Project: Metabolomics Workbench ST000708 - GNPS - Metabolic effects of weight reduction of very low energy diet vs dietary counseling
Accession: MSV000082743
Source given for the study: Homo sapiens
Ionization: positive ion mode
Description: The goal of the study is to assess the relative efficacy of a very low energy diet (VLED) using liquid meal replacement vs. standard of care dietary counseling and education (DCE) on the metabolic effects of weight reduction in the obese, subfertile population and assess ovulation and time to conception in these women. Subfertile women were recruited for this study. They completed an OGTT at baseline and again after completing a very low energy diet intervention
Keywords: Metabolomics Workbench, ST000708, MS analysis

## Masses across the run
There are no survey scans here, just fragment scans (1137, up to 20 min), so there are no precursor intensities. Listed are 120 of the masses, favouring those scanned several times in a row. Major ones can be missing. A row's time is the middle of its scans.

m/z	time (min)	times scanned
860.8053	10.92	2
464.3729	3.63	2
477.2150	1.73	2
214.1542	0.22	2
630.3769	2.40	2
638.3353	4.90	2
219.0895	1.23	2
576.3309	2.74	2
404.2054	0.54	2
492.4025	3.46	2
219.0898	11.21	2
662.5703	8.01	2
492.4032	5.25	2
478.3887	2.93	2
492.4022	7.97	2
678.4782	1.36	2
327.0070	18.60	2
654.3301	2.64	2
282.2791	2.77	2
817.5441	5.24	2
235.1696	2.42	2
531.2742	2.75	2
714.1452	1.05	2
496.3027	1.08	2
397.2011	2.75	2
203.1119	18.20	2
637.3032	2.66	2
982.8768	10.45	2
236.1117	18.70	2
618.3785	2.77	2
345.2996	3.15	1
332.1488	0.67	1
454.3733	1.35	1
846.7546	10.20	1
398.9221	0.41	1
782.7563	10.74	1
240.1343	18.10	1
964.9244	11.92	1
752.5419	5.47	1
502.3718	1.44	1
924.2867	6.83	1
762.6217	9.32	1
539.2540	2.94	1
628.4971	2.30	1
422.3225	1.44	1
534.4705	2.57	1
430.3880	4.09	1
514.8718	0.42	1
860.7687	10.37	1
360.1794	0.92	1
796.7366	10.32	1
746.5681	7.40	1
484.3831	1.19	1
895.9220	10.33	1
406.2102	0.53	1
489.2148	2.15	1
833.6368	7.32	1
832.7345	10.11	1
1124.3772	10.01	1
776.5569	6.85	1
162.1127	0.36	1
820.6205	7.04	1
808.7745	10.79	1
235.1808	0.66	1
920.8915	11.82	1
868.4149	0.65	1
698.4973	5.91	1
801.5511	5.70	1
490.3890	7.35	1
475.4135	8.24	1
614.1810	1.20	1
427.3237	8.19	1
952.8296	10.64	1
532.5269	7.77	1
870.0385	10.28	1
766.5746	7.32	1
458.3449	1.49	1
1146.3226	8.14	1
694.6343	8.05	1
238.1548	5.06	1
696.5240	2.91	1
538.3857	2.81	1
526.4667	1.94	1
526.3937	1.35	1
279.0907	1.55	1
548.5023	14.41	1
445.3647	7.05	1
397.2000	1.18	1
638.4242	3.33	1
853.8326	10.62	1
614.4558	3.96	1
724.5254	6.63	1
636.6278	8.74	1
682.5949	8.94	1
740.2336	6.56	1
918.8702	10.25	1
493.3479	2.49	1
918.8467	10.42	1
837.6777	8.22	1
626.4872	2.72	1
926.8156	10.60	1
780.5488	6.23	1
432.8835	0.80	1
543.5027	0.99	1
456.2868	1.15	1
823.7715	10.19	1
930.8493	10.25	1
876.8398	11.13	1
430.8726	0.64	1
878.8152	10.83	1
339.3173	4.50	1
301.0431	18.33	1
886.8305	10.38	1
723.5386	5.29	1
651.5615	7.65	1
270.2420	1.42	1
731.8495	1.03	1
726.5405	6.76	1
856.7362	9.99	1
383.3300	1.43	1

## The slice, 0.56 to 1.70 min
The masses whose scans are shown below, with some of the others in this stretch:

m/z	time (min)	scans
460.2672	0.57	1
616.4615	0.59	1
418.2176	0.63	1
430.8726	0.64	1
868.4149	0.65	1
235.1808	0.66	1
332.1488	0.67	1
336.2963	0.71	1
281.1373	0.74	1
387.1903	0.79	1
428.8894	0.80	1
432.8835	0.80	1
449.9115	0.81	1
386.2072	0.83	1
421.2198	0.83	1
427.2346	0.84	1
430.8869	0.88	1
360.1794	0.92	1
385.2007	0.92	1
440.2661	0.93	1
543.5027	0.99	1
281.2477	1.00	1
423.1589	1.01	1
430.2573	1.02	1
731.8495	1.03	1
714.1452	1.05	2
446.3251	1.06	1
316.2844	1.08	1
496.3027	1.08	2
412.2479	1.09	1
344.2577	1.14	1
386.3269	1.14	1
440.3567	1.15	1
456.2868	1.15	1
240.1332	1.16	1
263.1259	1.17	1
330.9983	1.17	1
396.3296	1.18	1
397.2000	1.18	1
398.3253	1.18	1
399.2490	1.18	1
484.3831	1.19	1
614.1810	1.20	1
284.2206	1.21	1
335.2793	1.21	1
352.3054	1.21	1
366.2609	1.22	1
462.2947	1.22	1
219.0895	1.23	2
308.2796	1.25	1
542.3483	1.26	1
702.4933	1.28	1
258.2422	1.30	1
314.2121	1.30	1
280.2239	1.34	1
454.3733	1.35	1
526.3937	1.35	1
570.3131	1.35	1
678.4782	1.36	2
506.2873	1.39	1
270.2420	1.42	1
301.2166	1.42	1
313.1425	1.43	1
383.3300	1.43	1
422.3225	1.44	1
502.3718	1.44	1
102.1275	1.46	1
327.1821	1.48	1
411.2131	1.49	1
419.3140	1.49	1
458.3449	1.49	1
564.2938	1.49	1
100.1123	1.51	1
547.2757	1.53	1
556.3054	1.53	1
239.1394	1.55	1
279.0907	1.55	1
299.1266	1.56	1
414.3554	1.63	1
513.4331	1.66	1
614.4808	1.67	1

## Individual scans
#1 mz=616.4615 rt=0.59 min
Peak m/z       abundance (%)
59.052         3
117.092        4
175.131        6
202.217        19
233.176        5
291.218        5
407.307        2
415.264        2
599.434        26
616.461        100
Ion formula C30H66NO11+; adduct and structure open.
Peaks:
117.092 C6H13O2+
202.217 C12H28NO+
233.176 C15H23NO+•
291.218 C15H31O5+
599.434 C30H63O11+ loss of NH3
616.461 C30H66NO11+ (precursor)

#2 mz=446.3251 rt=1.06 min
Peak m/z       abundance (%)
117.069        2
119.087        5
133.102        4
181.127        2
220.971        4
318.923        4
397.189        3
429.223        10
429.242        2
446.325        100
Best ion formula, uncertain: C27H44NO4+.

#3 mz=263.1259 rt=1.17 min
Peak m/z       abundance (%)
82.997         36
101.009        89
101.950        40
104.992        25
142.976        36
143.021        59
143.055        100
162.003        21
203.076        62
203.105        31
Best ion formula, uncertain: C15H19O4+. The call may need more than this one scan. Much of the strong signal is not assigned to this ion.

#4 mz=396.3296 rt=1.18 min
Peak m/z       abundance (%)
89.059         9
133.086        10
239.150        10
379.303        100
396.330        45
C20H46NO6+; most likely C20H42O6 as [M+NH4]+. No structure assigned. Likely class: Organooxygen compounds. A better scan would help confirm this.
Chance of each structure for C20H42O6 [M+NH4]+:
2-[2-[2-[2-(2-decoxyethoxy)ethoxy]ethoxy]ethoxy]ethanol, CCCCCCCCCCOCCOCCOCCOCCOCCO: 28%
CC(C)CCCCCCCOCCOCCOCCOCCOCCO: 9%
CCCCCCC(C)CCOCCOCCOCCOCCOCCO: 4%
CCCCC(C)CCCCOCCOCCOCCOCCOCCO: 4%
CCCCCCCC(C)COCCOCCOCCOCCOCCO: 4%
something else: 51%
Peaks:
89.059 C4H9O2+
133.086 C6H13O3+
379.303 C20H43O6+ loss of NH3
396.330 C20H46NO6+ (precursor)

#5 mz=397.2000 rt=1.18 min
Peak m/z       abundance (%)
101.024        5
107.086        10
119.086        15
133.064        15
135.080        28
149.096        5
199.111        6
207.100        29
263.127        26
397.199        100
Best ion formula, uncertain: C24H29O5+.
Chance of each structure for C24H30O6 [M+H-H2O]+:
Dimethyldibenzylidene sorbitol, Cc1ccc(C2OC3COC(c4ccc(C)c(C)c4)OC3C(C(O)CO)O2)cc1C: 10%
Cc1cc(C)cc(C2OC3COC(c4cc(C)cc(C)c4)OC3C(C(O)CO)O2)c1: 3%
something else: 87%
Peaks:
101.024 C4H5O3+
107.086 C8H11+
119.086 C9H11+
133.064 C9H9O+
135.080 C9H11O+
149.096 C10H13O+
199.111 C14H15O+ loss of C10H14O4
207.100 C12H15O3+ loss of C12H14O2
263.127 C15H19O4+ loss of C9H10O
397.199 C24H29O5+ (precursor)

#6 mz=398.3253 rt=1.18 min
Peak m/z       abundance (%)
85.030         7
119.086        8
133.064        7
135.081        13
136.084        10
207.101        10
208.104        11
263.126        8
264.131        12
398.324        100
Best ion formula, uncertain: C23H44NO4+.

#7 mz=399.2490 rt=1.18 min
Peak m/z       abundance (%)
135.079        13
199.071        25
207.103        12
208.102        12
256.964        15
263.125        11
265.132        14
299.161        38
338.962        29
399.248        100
[M+H]+ of C18H39O7P; best candidate, uncertain: Tri(butoxyethyl)phosphate, CCCCOCCOP(=O)(OCCOCCCC)OCCOCCCC.

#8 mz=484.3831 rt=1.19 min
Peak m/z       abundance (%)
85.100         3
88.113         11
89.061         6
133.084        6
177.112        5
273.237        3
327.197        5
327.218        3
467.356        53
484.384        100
Best ion formula, uncertain: C24H54NO8+. The call may need more than this one scan.
Chance of each structure for C24H50O8 [M+NH4]+:
CCCCCCCCCCC(O)COCCOCCOCCOCCOCCOCCO: 31%
something else: 69%
Peaks:
177.112 C8H17O4+
467.356 C24H51O8+ loss of NH3
484.384 C24H54NO8+ (precursor)

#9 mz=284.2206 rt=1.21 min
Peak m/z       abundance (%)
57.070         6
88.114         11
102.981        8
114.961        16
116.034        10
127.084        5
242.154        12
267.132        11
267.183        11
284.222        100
Small ions: 116.034 C4H6NO3+, 57.070 C4H9+. No confident formula. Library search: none.

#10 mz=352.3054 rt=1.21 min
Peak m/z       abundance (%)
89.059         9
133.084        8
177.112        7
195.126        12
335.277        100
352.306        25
Best ion formula, uncertain: C18H42NO5+. The call may need more than this one scan.
Chance of each structure for C18H38O5 [M+NH4]+:
2-[2-[2-(2-decoxyethoxy)ethoxy]ethoxy]ethanol, CCCCCCCCCCOCCOCCOCCOCCO: 17%
2-[2-[2-(2-decan-2-yloxyethoxy)ethoxy]ethoxy]ethanol, CCCCCCCCC(C)OCCOCCOCCOCCO: 10%
something else: 73%
Peaks:
335.277 C18H39O5+ loss of NH3
352.306 C18H42NO5+ (precursor)

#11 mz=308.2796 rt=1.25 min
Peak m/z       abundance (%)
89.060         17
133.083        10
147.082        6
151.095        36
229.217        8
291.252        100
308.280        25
Best ion formula, uncertain: C16H38NO4+.
Chance of each structure for C16H34O4 [M+NH4]+:
2-[2-(2-decoxyethoxy)ethoxy]ethanol, CCCCCCCCCCOCCOCCOCCO: 20%
2-[2-[2-(3-methylnonoxy)ethoxy]ethoxy]ethanol, CCCCCCC(C)CCOCCOCCOCCO: 4%
2-[2-[2-(8-methylnonoxy)ethoxy]ethoxy]ethanol, CC(C)CCCCCCCOCCOCCOCCO: 4%
2-[2-[2-(2-methylnonoxy)ethoxy]ethoxy]ethanol, CCCCCCCC(C)COCCOCCOCCO: 3%
something else: 69%
Peaks:
151.095 C6H15O4+ loss of C10H23N
291.252 C16H35O4+ loss of NH3
308.280 C16H38NO4+ (precursor)

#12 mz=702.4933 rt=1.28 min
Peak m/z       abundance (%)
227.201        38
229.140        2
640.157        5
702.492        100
Best ion formula, uncertain: C41H68NO8+.
Peaks:
227.201 C14H27O2+
702.492 C41H68NO8+ (precursor)

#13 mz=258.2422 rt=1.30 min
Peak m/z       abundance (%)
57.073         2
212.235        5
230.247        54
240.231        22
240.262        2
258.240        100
Losses from the precursor: H2O to 240.231, CO to 230.247. Candidate ion formulas, none certain: C15H32NO2+ 0.93. If right, neutral C15H31NO2, [M+H]+. Assuming C15H32NO2+: assigned ions: 240.231 C15H30NO+, 230.247 C14H32NO+. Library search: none.

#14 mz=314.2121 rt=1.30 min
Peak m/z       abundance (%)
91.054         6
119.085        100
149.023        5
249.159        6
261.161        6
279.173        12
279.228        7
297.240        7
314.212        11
Small ions: 119.085 C9H11+, 91.054 C7H7+. Candidate ion formulas, none certain: C20H28NO2+ 0.24. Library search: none.

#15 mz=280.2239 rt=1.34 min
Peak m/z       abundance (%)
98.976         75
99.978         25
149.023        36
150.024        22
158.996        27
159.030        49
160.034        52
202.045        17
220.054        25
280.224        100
Best ion formula, uncertain: C15H31NNaO2+. Another ion of the same compound would help confirm this. Much of the strong signal is not assigned to this ion.

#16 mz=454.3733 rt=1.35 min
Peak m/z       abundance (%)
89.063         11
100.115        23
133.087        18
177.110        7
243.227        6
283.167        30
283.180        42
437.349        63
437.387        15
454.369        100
Losses from the precursor: NH3 to 437.349. Small ions: 133.087 C6H13O3+. Possible markers: 133.087 (polyethylene glycol unit). No confident formula. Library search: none.

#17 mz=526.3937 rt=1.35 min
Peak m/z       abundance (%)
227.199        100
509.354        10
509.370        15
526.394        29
[M+NH4]+ of C26H52O9; probably CCCCCCCCCCCC(=O)OCCOCCOCCOCCOCCOCCOCCO or a near isomer. Likely class: Fatty Acyls.
Peaks:
227.199 C14H27O2+
509.370 C26H53O9+ loss of NH3
526.394 C26H56NO9+ (precursor)

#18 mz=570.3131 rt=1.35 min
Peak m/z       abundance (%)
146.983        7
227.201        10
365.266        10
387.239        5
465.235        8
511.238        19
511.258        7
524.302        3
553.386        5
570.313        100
Ion formula C27H50NNaO8P+; adduct and structure open.

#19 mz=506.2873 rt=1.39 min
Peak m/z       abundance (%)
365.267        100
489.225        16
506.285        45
Best ion formula, uncertain: C24H45NO8P+. Likely class: Glycerophospholipids.
Peaks:
365.267 C22H37O4+ loss of C2H8NO4P
506.285 C24H45NO8P+ (precursor)

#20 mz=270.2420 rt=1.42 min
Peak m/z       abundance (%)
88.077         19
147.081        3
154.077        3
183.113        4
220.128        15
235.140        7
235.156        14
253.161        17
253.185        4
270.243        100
Best ion formula, uncertain: C16H32NO2+.

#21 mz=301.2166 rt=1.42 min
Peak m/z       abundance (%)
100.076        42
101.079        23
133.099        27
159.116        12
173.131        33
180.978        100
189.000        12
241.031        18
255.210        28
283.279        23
Best ion formula, uncertain: C20H29O2+. A better scan would help confirm this.

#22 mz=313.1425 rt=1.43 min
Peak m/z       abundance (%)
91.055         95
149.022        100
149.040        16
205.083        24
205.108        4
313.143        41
Ion formula C19H21O4+; adduct and structure open. A better scan would help confirm this.

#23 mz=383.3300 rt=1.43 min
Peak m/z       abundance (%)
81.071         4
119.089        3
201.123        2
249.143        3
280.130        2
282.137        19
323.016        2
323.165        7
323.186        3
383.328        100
No confident formula. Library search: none.

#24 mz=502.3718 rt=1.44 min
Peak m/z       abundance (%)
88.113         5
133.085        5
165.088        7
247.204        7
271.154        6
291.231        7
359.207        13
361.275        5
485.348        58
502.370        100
No confident formula. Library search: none.

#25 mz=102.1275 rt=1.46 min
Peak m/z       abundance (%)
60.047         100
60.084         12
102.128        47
Best ion formula, uncertain: C6H16N+.

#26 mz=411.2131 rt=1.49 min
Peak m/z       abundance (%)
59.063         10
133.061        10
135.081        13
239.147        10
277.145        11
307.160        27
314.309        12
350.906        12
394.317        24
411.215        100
No confident formula. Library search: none.

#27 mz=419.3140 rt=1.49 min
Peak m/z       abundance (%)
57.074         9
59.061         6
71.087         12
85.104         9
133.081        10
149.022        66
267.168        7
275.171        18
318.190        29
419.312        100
C26H43O4+; most likely C26H42O4 as [M+H]+. No structure assigned.

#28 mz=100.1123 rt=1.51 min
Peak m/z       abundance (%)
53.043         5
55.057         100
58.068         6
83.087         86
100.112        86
Ion formula C6H14N+; adduct and structure open.

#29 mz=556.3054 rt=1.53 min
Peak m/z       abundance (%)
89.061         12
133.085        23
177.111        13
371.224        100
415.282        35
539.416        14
Best ion formula, uncertain: C28H47NO8P+.
Peaks:
371.224 C26H29NO+•

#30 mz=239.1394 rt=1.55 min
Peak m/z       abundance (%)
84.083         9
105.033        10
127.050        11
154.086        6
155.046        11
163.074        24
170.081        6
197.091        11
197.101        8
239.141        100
Small ions: 170.081 C8H12NO3+, 154.086 C8H12NO2+, 127.050 C5H7N2O2+. No confident formula. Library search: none.

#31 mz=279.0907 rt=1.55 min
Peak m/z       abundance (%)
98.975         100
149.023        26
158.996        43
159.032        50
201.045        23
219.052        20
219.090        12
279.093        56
Likely metal adduct ion.

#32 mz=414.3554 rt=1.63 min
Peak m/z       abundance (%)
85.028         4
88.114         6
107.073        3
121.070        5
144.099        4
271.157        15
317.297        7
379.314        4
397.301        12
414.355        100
Small ions: 85.028 C4H5O2+. No confident formula. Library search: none.

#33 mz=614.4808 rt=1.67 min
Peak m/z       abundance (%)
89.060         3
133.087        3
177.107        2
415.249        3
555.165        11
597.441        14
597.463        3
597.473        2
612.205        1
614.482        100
Small ions: 89.060 C4H9O2+. Possible markers: 89.060 (polyethylene glycol unit). No confident formula. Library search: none.

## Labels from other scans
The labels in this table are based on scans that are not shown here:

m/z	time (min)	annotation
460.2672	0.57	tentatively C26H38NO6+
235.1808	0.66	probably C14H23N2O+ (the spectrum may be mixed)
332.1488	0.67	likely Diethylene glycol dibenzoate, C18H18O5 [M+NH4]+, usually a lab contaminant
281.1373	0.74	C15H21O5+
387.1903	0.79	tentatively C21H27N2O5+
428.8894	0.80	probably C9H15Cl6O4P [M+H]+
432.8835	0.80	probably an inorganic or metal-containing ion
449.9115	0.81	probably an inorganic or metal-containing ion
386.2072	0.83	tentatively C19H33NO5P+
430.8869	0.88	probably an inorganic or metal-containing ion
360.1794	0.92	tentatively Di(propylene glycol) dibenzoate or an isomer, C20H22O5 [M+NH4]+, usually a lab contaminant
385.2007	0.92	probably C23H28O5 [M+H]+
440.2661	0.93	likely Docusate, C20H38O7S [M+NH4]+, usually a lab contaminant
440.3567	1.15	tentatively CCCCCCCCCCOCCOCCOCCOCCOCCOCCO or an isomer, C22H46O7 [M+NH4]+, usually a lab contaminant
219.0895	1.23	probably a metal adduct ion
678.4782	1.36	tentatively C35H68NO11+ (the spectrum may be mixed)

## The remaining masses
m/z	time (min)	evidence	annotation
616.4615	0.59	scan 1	C30H66NO11+, in a PEG-type series, so probably a contaminant
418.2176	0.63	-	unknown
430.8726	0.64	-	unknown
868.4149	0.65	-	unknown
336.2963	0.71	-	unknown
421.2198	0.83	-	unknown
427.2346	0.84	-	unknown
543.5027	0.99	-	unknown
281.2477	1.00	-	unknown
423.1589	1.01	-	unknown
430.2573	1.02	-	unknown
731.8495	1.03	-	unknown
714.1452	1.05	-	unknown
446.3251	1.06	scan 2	tentatively C27H44NO4+
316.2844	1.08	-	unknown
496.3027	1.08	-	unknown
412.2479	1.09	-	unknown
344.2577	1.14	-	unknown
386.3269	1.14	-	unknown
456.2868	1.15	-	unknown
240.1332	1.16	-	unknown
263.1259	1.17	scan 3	tentatively C15H19O4+ (the spectrum may be mixed)
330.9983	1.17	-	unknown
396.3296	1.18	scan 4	probably C20H42O6 [M+NH4]+, in a PEG-type series, so probably a contaminant
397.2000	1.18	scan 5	tentatively C24H29O5+
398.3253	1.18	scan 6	tentatively C23H44NO4+
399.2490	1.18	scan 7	tentatively Tri(butoxyethyl)phosphate, C18H39O7P [M+H]+, usually a lab contaminant
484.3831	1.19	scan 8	tentatively C24H54NO8+, in a PEG-type series, so probably a contaminant
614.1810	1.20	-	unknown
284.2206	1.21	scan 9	unknown
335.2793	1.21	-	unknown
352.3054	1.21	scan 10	tentatively C18H42NO5+
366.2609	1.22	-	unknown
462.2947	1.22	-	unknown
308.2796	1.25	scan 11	tentatively C16H38NO4+
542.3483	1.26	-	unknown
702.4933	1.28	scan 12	tentatively C41H68NO8+
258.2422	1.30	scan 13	unknown
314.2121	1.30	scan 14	unknown
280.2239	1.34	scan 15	tentatively C15H31NNaO2+ (the spectrum may be mixed)
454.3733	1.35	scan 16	unknown
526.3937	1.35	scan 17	likely CCCCCCCCCCCC(=O)OCCOCCOCCOCCOCCOCCOCCO or an isomer, C26H52O9 [M+NH4]+, usually a lab contaminant
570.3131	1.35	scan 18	probably C27H50NNaO8P+
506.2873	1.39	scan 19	tentatively C24H45NO8P+
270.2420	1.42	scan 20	tentatively C16H32NO2+
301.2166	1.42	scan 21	tentatively C20H29O2+
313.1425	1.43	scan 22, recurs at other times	probably C19H21O4+ (perhaps background, or a peak's tail)
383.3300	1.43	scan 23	unknown
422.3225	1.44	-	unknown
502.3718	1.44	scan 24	unknown
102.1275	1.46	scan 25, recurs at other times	tentatively C6H16N+ (perhaps background, or a peak's tail)
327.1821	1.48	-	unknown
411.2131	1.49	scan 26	unknown
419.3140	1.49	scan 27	probably C26H42O4 [M+H]+
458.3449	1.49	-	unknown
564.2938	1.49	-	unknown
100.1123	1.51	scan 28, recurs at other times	probably C6H14N+ (perhaps background, or a peak's tail)
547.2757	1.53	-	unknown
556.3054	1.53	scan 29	tentatively C28H47NO8P+
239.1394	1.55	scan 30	unknown
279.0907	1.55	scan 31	probably a metal adduct ion
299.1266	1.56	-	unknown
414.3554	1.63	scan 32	unknown
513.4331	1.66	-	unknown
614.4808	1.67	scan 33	unknown